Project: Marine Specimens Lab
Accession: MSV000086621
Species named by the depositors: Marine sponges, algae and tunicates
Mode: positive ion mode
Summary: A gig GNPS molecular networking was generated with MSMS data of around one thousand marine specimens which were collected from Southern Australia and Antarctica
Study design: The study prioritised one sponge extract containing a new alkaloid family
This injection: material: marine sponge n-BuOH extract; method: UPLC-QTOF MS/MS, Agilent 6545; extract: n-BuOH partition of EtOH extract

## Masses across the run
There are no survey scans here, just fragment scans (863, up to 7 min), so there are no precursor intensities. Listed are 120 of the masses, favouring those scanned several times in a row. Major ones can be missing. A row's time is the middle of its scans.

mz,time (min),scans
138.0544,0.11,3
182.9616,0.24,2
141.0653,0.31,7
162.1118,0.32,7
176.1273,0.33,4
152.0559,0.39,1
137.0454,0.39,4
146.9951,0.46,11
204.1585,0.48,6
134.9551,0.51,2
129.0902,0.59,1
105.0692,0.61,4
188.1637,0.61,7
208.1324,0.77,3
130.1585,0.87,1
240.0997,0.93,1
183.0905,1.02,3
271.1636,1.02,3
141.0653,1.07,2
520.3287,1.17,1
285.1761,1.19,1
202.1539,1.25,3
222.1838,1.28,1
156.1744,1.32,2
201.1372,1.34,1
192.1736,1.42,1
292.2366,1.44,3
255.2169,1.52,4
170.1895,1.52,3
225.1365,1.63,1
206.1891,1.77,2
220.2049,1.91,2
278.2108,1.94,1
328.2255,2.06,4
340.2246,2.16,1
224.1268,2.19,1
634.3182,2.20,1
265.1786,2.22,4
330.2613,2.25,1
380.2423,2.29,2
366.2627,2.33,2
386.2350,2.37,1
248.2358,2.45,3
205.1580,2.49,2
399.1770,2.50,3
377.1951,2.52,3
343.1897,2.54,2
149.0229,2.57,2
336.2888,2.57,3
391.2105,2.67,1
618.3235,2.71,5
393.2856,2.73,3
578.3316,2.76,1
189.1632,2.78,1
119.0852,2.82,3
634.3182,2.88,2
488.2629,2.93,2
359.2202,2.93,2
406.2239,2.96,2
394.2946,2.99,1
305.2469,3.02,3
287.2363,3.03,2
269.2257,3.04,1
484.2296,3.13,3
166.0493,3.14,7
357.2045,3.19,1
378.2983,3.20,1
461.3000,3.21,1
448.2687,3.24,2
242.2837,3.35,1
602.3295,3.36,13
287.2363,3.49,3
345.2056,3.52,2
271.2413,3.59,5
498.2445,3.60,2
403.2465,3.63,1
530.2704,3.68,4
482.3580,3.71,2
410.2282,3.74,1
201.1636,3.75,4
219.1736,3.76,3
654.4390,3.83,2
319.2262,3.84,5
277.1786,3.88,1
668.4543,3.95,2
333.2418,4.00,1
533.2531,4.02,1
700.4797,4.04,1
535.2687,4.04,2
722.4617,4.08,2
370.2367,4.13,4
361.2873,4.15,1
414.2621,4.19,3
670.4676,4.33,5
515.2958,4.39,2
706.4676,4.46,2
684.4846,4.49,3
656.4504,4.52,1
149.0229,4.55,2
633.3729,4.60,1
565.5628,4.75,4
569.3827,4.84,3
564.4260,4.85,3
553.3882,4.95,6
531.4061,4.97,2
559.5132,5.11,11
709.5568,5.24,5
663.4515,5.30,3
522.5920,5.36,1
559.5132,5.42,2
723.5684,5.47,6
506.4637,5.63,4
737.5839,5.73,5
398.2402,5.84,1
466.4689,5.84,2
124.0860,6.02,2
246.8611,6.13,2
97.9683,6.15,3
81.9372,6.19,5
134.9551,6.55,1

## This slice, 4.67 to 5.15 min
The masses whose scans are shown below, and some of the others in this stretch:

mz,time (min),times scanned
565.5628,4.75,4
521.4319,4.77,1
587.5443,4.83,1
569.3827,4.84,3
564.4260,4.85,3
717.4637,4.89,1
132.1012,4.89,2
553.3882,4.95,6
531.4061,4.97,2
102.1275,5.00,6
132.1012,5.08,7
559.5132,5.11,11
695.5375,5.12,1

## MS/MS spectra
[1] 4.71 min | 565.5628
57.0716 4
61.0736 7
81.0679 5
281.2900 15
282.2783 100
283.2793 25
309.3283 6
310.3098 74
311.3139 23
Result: Tentatively N-[2-(hexadecanoylamino)ethyl]octadecanamide, CCCCCCCCCCCCCCCCCC(=O)NCCNC(=O)CCCCCCCCCCCCCCC or a related isomer (C36H72N2O2, [M+H]+).
Peak assignments:
m/z 282.2783 C18H36NO+
m/z 309.3283 C20H41N2+
m/z 310.3098 C20H40NO+

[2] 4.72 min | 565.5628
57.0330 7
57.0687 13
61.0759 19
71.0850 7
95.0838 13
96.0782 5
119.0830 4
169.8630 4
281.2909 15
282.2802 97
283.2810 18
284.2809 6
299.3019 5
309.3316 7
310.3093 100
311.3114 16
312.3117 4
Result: Tentatively N-[2-(hexadecanoylamino)ethyl]octadecanamide, CCCCCCCCCCCCCCCCCC(=O)NCCNC(=O)CCCCCCCCCCCCCCC or a related isomer (C36H72N2O2, [M+H]+). This scan alone may not settle the call.
Peak assignments:
m/z 57.0330 C3H5O+
m/z 57.0687 C4H9+
m/z 61.0759 C2H9N2+
m/z 71.0850 C5H11+
m/z 282.2802 C18H36NO+
m/z 310.3093 C20H40NO+

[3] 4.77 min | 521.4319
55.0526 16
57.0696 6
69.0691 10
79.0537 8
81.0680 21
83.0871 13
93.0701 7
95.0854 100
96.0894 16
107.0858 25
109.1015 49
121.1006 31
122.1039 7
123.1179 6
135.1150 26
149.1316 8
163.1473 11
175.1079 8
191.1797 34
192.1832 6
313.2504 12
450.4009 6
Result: Small ions: 123.1179 C9H15+, 109.1015 C8H13+, 107.0858 C8H11+, 95.0854 C7H11+, 93.0701 C7H9+, 69.0691 C5H9+, 57.0696 C4H9+.

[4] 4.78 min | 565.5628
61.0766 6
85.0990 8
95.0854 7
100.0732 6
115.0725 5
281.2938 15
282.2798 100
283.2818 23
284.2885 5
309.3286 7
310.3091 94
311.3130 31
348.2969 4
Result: Tentatively N-[2-(hexadecanoylamino)ethyl]octadecanamide, CCCCCCCCCCCCCCCCCC(=O)NCCNC(=O)CCCCCCCCCCCCCCC or a related isomer (C36H72N2O2, [M+H]+).
Peak assignments:
m/z 61.0766 C2H9N2+
m/z 95.0854 C7H11+
m/z 281.2938 C18H37N2+
m/z 282.2798 C18H36NO+
m/z 309.3286 C20H41N2+
m/z 310.3091 C20H40NO+

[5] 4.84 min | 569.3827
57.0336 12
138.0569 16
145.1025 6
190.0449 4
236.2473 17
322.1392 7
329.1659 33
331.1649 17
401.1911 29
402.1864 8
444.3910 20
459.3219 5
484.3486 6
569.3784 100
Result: Ion formula C30H58NaO6S+; adduct and structure open. This ion alone may not settle the call.

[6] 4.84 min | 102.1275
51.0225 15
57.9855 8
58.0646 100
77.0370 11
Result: C6H16N+; most likely C6H15N as [M+H]+. No structure assigned.
Candidates for C6H15N [M+H]+, with the chance of each:
Triethylamine, CCN(CC)CC (30%)
1,3-Dimethylbutylamine, CC(C)CC(C)N (11%)
Dipropylamine, CCCNCCC (10%)
N,N-dimethylbutylamine, CCCCN(C)C (8%)
hexylamine, CCCCCCN (6%)
something else (35%)
Peak assignments:
m/z 58.0646 C3H8N+

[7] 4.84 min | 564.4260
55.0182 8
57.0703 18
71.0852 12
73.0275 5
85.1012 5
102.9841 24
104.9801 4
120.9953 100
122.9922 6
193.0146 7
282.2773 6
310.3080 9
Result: C30H62NO6S+; most likely C30H58O6S as [M+NH4]+. No structure assigned.
Candidates for C30H58O6S [M+NH4]+, with the chance of each:
Propanoic acid, 3,3'-sulfonylbis-, didodecyl ester, CCCCCCCCCCCCOC(=O)CCS(=O)(=O)CCC(=O)OCCCCCCCCCCCC (17%)
CCCCCCCCCCC(C)OC(=O)CCS(=O)(=O)CCC(=O)OC(C)CCCCCCCCCC (in silico) (3%)
something else (80%)
Peak assignments:
m/z 55.0182 C3H3O+
m/z 57.0703 C4H9+
m/z 71.0852 C5H11+
m/z 73.0275 C3H5O2+
m/z 85.1012 C6H13+
m/z 102.9841 C3H3O2S+
m/z 120.9953 C3H5O3S+
m/z 282.2773 C18H36NO+
m/z 310.3080 C20H40NO+

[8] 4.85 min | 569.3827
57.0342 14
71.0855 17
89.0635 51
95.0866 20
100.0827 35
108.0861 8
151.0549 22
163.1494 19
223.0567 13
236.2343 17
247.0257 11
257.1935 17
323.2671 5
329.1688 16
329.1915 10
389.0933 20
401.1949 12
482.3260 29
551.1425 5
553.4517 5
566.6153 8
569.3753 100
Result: Comes out with scan 7, and together they fit one molecule, C30H58O6S, as [M+NH4]+ there and [M+Na]+ here. Without that clue: Small ions: 163.1494 C12H19+, 95.0866 C7H11+, 71.0855 C5H11+, 57.0342 C3H5O+.

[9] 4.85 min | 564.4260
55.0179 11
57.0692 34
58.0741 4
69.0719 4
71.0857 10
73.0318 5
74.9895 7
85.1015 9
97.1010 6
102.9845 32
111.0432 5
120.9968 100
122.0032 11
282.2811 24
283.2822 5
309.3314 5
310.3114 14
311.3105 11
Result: Ion formula C30H62NO6S+; adduct and structure open.
Peak assignments:
m/z 55.0179 C3H3O+
m/z 57.0692 C4H9+
m/z 71.0857 C5H11+
m/z 74.9895 C2H3OS+
m/z 85.1015 C6H13+
m/z 97.1010 C7H13+
m/z 102.9845 C3H3O2S+
m/z 111.0432 C6H7O2+
m/z 282.2811 C18H36NO+
m/z 310.3114 C20H40NO+

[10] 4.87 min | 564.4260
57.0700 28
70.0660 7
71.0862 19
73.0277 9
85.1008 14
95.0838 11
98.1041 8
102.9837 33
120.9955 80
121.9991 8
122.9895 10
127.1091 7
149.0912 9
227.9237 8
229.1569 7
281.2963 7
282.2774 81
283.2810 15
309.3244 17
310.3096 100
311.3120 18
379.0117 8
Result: Ion formula C30H62NO6S+; adduct and structure open. This scan alone may not settle the call.
Peak assignments:
m/z 57.0700 C4H9+
m/z 71.0862 C5H11+
m/z 73.0277 C3H5O2+
m/z 85.1008 C6H13+
m/z 102.9837 C3H3O2S+
m/z 120.9955 C3H5O3S+
m/z 229.1569 C16H21O+
m/z 282.2774 C18H36NO+
m/z 310.3096 C20H40NO+

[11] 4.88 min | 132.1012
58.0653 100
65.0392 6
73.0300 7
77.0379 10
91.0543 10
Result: C6H14NO2+; most likely C6H13NO2 as [M+H]+. No structure assigned. This scan alone may not settle the call.
Peak assignments:
m/z 58.0653 C3H8N+
m/z 65.0392 C5H5+

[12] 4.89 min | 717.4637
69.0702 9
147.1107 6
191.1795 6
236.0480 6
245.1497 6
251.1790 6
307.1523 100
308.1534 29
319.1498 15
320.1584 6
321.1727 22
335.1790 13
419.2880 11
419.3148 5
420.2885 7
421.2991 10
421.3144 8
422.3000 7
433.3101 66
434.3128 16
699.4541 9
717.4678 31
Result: Formula candidates: C40H65N2O9+, score 0.17. Small ions: 69.0702 C5H9+.

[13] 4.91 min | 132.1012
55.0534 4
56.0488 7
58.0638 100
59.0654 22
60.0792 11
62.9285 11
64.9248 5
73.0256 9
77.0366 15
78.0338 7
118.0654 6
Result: C6H14NO2+; most likely C6H13NO2 as [M+H]+. No structure assigned.
Peak assignments:
m/z 55.0534 C4H7+
m/z 56.0488 C3H6N+
m/z 58.0638 C3H8N+
m/z 60.0792 C3H10N+

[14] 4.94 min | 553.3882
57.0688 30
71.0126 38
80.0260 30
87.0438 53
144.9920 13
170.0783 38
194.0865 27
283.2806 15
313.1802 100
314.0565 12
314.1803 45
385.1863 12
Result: Tentative composition C30H58NaO5S+. This scan alone may not settle the call.
Candidates for C30H58O5S [M+Na]+, with the chance of each:
Didodecyl 3,3'-sulphinylbispropionate, CCCCCCCCCCCCOC(=O)CC[S+]([O-])CCC(=O)OCCCCCCCCCCCC (24%)
something else (76%)
Peak assignments:
m/z 57.0688 C4H9+
m/z 71.0126 C3H3O2+
m/z 87.0438 C4H7O2+
m/z 144.9920 C3H6NaO3S+

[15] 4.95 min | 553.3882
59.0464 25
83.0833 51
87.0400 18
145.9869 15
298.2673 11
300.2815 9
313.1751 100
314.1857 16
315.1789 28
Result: Tentative composition C30H58NaO5S+. This scan alone may not settle the call. Some main peaks are unassigned, so the spectrum may be mixed.

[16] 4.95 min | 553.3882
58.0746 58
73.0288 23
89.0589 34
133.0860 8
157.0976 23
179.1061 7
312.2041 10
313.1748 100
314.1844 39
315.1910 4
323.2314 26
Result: Tentative composition C30H58NaO5S+. This scan alone may not settle the call. Some main peaks are unassigned, so the spectrum may be mixed.

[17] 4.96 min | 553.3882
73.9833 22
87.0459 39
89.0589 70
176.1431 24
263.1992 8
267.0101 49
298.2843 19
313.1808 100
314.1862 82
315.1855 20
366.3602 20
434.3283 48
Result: Tentative composition C30H58NaO5S+. This scan alone may not settle the call.
Candidates for C30H58O5S [M+Na]+, with the chance of each:
Didodecyl 3,3'-sulphinylbispropionate, CCCCCCCCCCCCOC(=O)CC[S+]([O-])CCC(=O)OCCCCCCCCCCCC (24%)
something else (76%)

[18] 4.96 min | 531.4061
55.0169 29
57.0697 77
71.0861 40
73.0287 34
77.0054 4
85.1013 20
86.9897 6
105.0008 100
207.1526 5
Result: [M+H]+ of C30H58O5S; probably CCCCCCCCCCCCOC(=O)CCSCCC(=O)OCCCCCCC(O)CCCCC or a near isomer. Class: Carboxylic acids and derivatives.
Peak assignments:
m/z 55.0169 C3H3O+
m/z 57.0697 C4H9+
m/z 71.0861 C5H11+
m/z 73.0287 C3H5O2+
m/z 77.0054 C2H5OS+
m/z 85.1013 C6H13+
m/z 86.9897 C3H3OS+
m/z 105.0008 C3H5O2S+

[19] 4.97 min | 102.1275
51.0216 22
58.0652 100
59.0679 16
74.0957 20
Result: [M+H]+ of C6H15N, probably Triethylamine, CCN(CC)CC. Class: Organonitrogen compounds.
Candidates for C6H15N [M+H]+, with the chance of each:
Triethylamine, CCN(CC)CC (76%)
something else (24%)
Peak assignments:
m/z 58.0652 C3H8N+
m/z 74.0957 C4H12N+

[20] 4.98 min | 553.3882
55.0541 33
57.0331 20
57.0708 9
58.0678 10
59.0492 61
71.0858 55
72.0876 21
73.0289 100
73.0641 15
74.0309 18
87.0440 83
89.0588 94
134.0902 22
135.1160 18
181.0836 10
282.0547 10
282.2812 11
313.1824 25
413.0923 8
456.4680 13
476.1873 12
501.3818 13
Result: Comes out with scan 18, and the two masses fit one molecule, C30H58O5S, as [M+H]+ there and [M+Na]+ here. That would make the ion C30H58NaO5S+.
Candidates for C30H58O5S [M+Na]+, with the chance of each:
Didodecyl 3,3'-sulphinylbispropionate, CCCCCCCCCCCCOC(=O)CC[S+]([O-])CCC(=O)OCCCCCCCCCCCC (24%)
something else (76%)
Peak assignments:
m/z 55.0541 C4H7+
m/z 57.0331 C3H5O+
m/z 57.0708 C4H9+
m/z 59.0492 C3H7O+
m/z 71.0858 C5H11+
m/z 73.0289 C3H5O2+
m/z 73.0641 C4H9O+
m/z 87.0440 C4H7O2+
m/z 135.1160 C10H15+
m/z 181.0836 C8H14NaO3+

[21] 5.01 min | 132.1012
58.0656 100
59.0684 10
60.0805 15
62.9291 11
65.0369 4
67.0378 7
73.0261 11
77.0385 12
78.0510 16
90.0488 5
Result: Ion formula C6H14NO2+; adduct and structure open. This scan alone may not settle the call.
Candidates, with the chance of each:
Beta-alanine betaine, C[N+](C)(C)CCC(=O)[O-] as [M]+ (23%)
Alanine betaine, CC(C(=O)[O-])[N+](C)(C)C as [M+H]+ (6%)
(3-hydroxy-2-oxopropyl)-trimethylazanium, C[N+](C)(C)CC(=O)CO as [M]+ (5%)
(2-methoxy-2-oxoethyl)-trimethylazanium, COC(=O)C[N+](C)(C)C as [M]+ (4%)
something else (62%)
Peak assignments:
m/z 58.0656 C3H8N+
m/z 60.0805 C3H10N+

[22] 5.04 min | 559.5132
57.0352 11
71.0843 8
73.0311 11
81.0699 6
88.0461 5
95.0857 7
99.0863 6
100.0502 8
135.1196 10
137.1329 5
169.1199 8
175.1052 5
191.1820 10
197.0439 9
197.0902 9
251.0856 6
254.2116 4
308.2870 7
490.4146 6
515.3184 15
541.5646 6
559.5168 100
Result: Small ions: 137.1329 C10H17+, 95.0857 C7H11+, 81.0699 C6H9+, 71.0843 C5H11+.

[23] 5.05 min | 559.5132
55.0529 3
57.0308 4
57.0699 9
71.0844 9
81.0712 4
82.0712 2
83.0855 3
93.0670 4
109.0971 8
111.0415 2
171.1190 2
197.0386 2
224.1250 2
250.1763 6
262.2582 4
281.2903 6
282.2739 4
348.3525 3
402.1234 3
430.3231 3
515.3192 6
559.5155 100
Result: Ion formula C34H68N2NaO2+; adduct and structure open. This ion alone may not settle the call.

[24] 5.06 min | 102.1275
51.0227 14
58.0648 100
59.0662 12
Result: [M+H]+ of C6H15N, probably Triethylamine, CCN(CC)CC.
Candidates for C6H15N [M+H]+, with the chance of each:
Triethylamine, CCN(CC)CC (76%)
something else (24%)
Peak assignments:
m/z 58.0648 C3H8N+

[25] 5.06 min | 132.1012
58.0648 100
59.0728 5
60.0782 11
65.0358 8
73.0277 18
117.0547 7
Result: Ion formula C6H14NO2+; adduct and structure open.
Candidates, with the chance of each:
Beta-alanine betaine, C[N+](C)(C)CCC(=O)[O-] as [M]+ (26%)
Alanine betaine, CC(C(=O)[O-])[N+](C)(C)C as [M+H]+ (6%)
(3-hydroxy-2-oxopropyl)-trimethylazanium, C[N+](C)(C)CC(=O)CO as [M]+ (6%)
(2-methoxy-2-oxoethyl)-trimethylazanium, COC(=O)C[N+](C)(C)C as [M]+ (4%)
something else (58%)
Peak assignments:
m/z 58.0648 C3H8N+
m/z 73.0277 C3H5O2+

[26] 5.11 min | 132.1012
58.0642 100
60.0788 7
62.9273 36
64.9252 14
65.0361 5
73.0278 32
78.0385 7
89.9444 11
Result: Ion formula C6H14NO2+; adduct and structure open.
Candidates, with the chance of each:
Beta-alanine betaine, C[N+](C)(C)CCC(=O)[O-] as [M]+ (26%)
Alanine betaine, CC(C(=O)[O-])[N+](C)(C)C as [M+H]+ (6%)
(3-hydroxy-2-oxopropyl)-trimethylazanium, C[N+](C)(C)CC(=O)CO as [M]+ (6%)
(2-methoxy-2-oxoethyl)-trimethylazanium, COC(=O)C[N+](C)(C)C as [M]+ (4%)
something else (58%)
Peak assignments:
m/z 58.0642 C3H8N+
m/z 73.0278 C3H5O2+

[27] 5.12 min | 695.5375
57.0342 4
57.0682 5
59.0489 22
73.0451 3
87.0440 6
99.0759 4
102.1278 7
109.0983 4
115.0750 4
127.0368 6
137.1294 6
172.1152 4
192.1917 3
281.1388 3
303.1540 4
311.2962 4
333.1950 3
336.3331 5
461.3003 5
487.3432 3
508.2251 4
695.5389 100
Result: Small ions: 102.1278 C6H16N+, 87.0440 C4H7O2+, 59.0489 C3H7O+, 57.0342 C3H5O+.

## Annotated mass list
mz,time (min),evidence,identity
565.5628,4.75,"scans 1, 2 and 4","tentatively N-[2-(hexadecanoylamino)ethyl]octadecanamide or an isomer, C36H72N2O2 [M+H]+, usually a lab contaminant"
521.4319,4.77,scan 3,unknown
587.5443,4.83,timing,"probably [M+Na]+ of the molecule that gives 565.5628 (tentatively N-[2-(hexadecanoylamino)ethyl]octadecanamide or an isomer), usually a lab contaminant"
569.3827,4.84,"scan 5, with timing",probably [M+Na]+ of the molecule that gives 564.4260 (C30H58O6S)
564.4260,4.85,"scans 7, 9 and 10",probably C30H58O6S [M+NH4]+
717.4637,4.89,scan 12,unknown
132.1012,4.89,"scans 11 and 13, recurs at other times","probably C6H13NO2 [M+H]+ (perhaps background, or a peak's tail)"
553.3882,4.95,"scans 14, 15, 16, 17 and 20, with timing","probably [M+Na]+ of the molecule that gives 531.4061 (likely CCCCCCCCCCCCOC(=O)CCSCCC(=O)OCCCCCCC(O)CCCCC or an isomer), usually a lab contaminant"
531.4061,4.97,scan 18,"likely CCCCCCCCCCCCOC(=O)CCSCCC(=O)OCCCCCCC(O)CCCCC or an isomer, C30H58O5S [M+H]+, usually a lab contaminant"
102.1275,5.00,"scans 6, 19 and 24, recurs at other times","likely Triethylamine, C6H15N [M+H]+, usually a lab contaminant (perhaps background, or a peak's tail)"
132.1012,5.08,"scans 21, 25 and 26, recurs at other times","probably C6H14NO2+ (perhaps background, or a peak's tail)"
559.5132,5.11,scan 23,probably C34H68N2NaO2+
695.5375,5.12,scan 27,unknown

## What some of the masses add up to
- At 4.75 min, 2 masses probably come from one molecule, tentatively N-[2-(hexadecanoylamino)ethyl]octadecanamide or an isomer (C36H72N2O2), usually a lab contaminant: 565.5628 [M+H]+ and 587.5443 [M+Na]+.
- At 4.85 min, 2 masses probably come from one molecule, C30H58O6S: 564.4260 [M+NH4]+ and 569.3827 [M+Na]+.
- At 4.97 min, 2 masses probably come from one molecule, likely CCCCCCCCCCCCOC(=O)CCSCCC(=O)OCCCCCCC(O)CCCCC or an isomer (C30H58O5S), usually a lab contaminant: 531.4061 [M+H]+ and 553.3882 [M+Na]+.